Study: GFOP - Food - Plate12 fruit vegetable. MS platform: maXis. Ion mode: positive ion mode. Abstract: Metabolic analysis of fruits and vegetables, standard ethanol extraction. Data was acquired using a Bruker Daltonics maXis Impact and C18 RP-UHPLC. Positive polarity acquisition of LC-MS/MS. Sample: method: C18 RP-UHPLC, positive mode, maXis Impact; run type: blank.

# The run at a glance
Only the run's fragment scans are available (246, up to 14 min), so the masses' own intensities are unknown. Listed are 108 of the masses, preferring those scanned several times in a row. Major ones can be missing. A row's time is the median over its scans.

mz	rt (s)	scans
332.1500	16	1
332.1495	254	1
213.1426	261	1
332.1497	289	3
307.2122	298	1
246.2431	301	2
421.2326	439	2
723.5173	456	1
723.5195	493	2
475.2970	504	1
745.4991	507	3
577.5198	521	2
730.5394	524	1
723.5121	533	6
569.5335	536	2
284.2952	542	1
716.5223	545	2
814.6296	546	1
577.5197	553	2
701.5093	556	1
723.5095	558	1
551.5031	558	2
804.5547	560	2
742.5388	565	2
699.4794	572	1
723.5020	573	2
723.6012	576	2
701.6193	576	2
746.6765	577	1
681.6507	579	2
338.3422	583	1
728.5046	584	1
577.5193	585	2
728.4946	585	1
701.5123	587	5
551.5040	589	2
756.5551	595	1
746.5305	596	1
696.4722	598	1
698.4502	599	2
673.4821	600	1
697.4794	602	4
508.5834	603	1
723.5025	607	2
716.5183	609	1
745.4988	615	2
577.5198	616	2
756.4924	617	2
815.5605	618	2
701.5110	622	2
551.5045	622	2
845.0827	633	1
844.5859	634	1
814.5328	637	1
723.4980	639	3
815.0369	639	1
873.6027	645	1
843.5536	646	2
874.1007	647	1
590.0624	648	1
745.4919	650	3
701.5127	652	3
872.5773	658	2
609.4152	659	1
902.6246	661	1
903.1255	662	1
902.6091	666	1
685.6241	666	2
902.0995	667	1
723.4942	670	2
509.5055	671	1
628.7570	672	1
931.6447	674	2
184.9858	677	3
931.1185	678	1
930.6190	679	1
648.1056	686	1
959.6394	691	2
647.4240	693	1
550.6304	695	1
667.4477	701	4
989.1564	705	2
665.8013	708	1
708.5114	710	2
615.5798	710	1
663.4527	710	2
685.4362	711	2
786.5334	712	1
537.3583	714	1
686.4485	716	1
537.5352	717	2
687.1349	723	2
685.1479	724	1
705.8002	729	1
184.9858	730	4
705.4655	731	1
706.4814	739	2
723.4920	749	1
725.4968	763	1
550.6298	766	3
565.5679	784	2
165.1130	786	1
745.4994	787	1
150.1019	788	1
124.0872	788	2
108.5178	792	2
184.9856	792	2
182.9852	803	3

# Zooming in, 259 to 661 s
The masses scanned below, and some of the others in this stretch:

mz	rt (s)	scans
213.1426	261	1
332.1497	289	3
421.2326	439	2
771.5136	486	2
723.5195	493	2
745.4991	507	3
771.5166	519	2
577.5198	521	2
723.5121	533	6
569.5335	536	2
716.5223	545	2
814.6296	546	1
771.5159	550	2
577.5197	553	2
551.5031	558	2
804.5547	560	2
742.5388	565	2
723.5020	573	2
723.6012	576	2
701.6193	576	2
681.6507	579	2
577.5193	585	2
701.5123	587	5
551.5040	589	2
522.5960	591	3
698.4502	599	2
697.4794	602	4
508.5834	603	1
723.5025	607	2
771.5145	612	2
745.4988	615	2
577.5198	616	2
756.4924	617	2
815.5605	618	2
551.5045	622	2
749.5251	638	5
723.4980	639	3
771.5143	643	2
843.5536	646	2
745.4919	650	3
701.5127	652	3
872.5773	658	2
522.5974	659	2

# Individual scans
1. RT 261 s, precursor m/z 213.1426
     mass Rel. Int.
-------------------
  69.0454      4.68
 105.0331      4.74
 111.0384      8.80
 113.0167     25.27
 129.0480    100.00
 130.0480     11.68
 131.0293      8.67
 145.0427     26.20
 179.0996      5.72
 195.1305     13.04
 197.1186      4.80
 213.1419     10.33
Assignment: Ranked ion formulas (unconfirmed): C11H21N2S+ 0.39.

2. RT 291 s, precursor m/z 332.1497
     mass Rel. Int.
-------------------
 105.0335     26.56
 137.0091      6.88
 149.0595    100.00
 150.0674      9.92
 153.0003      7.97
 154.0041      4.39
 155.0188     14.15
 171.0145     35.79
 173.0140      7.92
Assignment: [M+NH4]+ of C18H18O5; probably Diethylene glycol dibenzoate, O=C(OCCOCCOC(=O)c1ccccc1)c1ccccc1 or a near isomer. Likely class: Benzene and substituted derivatives.
Structure candidates for C18H18O5 [M+NH4]+, most likely first: Diethylene glycol dibenzoate, O=C(OCCOCCOC(=O)c1ccccc1)c1ccccc1, p=0.46; something else, p=0.54
Assigned peaks: m/z 105.0335 C7H5O+; m/z 149.0595 C9H9O2+

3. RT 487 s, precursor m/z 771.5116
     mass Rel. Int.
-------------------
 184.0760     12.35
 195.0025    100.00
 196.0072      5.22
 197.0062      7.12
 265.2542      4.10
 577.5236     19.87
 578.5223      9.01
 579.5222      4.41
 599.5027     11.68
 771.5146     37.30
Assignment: Likely formula C40H77O10P ([M+Na]+, ion C40H77NaO10P+). Likely class: Glycerophospholipids.
Assigned peaks: m/z 195.0025 C3H9NaO6P+; m/z 265.2542 C18H33O+; m/z 771.5146 C40H77NaO10P+ precursor

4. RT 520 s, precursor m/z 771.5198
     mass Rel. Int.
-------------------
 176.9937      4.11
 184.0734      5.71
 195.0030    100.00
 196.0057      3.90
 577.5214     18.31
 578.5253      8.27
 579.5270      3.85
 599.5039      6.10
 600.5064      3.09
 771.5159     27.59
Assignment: Likely formula C40H77O10P ([M+Na]+, ion C40H77NaO10P+). Likely class: Glycerophospholipids.
Assigned peaks: m/z 195.0030 C3H9NaO6P+; m/z 577.5214 C37H69O4+; m/z 771.5159 C40H77NaO10P+ precursor

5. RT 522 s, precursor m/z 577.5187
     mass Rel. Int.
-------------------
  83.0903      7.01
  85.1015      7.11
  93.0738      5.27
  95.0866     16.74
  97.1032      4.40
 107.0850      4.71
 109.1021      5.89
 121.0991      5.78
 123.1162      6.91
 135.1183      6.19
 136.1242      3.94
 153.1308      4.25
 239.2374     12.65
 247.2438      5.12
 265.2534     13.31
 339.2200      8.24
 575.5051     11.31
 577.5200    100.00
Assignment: Low-mass fragments fit 123.1162 C9H15+, 109.1021 C8H13+, 107.0850 C8H11+, 85.1015 C6H13+.

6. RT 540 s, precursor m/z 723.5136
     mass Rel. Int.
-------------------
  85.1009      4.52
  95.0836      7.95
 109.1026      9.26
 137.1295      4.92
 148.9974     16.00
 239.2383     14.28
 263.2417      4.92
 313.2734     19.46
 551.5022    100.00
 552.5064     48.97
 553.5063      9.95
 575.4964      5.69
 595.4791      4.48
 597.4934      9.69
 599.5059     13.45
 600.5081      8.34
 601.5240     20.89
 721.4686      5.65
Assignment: Ion formula probably C38H76O10P+.
Assigned peaks: m/z 85.1009 C6H13+; m/z 239.2383 C16H31O+; m/z 313.2734 C19H37O3+; m/z 551.5022 C35H67O4+

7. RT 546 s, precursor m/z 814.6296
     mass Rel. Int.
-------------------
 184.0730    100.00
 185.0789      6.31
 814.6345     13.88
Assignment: Level 3: PC 38:2 | C46H88NO8P | [M+H]+.
Assigned peaks: m/z 184.0730 C5H15NO4P+; m/z 814.6345 C46H89NO8P+ precursor

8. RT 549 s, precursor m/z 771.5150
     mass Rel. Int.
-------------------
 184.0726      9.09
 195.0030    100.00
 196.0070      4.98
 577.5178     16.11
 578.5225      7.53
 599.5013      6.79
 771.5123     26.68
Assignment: Likely formula C40H77O10P ([M+Na]+, ion C40H77NaO10P+). Likely class: Glycerophospholipids.
Assigned peaks: m/z 195.0030 C3H9NaO6P+; m/z 771.5123 C40H77NaO10P+ precursor

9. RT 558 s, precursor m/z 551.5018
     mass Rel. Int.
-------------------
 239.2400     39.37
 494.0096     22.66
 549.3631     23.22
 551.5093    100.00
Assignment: Ion formula probably C35H67O4+.

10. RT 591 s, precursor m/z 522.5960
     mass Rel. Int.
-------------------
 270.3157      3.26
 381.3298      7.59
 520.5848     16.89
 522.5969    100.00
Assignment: Likely formula C36H75N ([M+H]+, ion C36H76N+).

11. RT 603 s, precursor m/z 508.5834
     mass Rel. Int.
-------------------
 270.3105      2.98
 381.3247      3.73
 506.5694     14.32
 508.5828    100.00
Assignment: Ion formula probably C35H74N+. This scan alone may not settle the call.

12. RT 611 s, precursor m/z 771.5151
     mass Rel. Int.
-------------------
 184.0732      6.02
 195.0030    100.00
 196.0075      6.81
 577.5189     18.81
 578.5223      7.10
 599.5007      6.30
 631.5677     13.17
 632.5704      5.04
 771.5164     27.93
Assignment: Likely formula C40H77O10P ([M+Na]+, ion C40H77NaO10P+). Likely class: Glycerophospholipids.
Assigned peaks: m/z 195.0030 C3H9NaO6P+; m/z 631.5677 C39H76NaO4+; m/z 771.5164 C40H77NaO10P+ precursor

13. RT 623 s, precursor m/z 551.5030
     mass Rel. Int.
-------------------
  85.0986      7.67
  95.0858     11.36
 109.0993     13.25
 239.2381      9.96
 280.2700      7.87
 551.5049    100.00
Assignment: Ion formula C35H67O4+; adduct and structure open.

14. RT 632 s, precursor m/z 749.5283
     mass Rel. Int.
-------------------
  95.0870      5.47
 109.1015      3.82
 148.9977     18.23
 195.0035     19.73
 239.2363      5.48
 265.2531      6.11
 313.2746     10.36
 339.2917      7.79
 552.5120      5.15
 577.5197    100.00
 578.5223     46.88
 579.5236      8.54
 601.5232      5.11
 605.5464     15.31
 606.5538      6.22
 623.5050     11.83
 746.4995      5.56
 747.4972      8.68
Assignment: Likely formula C40H77O10P ([M+H]+, ion C40H78O10P+). This scan alone may not settle the call.
Assigned peaks: m/z 239.2363 C16H31O+; m/z 265.2531 C18H33O+; m/z 313.2746 C19H37O3+; m/z 577.5197 C37H69O4+; m/z 605.5464 C39H73O4+; m/z 623.5050 C34H72O7P+

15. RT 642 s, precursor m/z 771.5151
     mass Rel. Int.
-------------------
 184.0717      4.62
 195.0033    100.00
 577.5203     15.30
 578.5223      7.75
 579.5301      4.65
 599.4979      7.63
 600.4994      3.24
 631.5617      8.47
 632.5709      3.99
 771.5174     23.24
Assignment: Likely formula C40H77O10P ([M+Na]+, ion C40H77NaO10P+). Likely class: Glycerophospholipids.
Assigned peaks: m/z 195.0033 C3H9NaO6P+; m/z 631.5617 C39H76NaO4+; m/z 771.5174 C40H77NaO10P+ precursor

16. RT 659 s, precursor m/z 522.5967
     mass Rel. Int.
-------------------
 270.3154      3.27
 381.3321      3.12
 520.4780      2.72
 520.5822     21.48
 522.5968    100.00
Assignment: Likely formula C36H75N ([M+H]+, ion C36H76N+).

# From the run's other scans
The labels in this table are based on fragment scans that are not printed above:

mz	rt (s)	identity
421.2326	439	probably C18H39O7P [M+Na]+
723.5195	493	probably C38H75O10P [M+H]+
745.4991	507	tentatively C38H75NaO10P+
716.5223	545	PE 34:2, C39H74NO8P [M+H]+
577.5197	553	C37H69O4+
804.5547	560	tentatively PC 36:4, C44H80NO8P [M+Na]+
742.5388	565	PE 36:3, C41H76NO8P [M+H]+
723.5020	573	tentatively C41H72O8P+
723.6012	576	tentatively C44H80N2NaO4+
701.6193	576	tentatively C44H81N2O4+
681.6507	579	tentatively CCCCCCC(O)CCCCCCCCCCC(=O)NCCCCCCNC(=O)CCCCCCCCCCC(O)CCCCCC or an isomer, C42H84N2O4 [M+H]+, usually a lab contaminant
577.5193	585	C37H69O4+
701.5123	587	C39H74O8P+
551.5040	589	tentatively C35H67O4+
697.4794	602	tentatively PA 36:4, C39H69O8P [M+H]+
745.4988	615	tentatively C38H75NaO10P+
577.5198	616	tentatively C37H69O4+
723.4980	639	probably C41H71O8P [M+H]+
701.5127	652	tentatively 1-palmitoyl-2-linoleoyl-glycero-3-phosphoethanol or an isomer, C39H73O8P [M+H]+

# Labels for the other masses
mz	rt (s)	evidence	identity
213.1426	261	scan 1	unassigned
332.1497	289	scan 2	likely Diethylene glycol dibenzoate or an isomer, C18H18O5 [M+NH4]+, usually a lab contaminant
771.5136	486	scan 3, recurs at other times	probably C40H77O10P [M+Na]+ (perhaps background, or a peak's tail)
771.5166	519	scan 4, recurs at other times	probably C40H77O10P [M+Na]+ (perhaps background, or a peak's tail)
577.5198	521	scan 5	unassigned
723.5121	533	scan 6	tentatively C38H76O10P+
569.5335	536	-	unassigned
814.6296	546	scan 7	PC 38:2, C46H88NO8P [M+H]+
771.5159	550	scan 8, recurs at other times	probably C40H77O10P [M+Na]+ (perhaps background, or a peak's tail)
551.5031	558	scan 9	tentatively C35H67O4+
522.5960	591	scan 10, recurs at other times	probably C36H75N [M+H]+ (perhaps background, or a peak's tail)
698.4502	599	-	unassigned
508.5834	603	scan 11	tentatively C35H74N+
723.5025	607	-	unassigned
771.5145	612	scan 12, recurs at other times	probably C40H77O10P [M+Na]+ (perhaps background, or a peak's tail)
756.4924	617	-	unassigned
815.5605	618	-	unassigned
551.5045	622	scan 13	probably C35H67O4+
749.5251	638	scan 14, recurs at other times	probably C40H77O10P [M+H]+ (perhaps background, or a peak's tail)
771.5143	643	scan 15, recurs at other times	probably C40H77O10P [M+Na]+ (perhaps background, or a peak's tail)
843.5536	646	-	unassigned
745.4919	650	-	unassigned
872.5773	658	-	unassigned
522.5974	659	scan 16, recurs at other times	probably C36H75N [M+H]+ (perhaps background, or a peak's tail)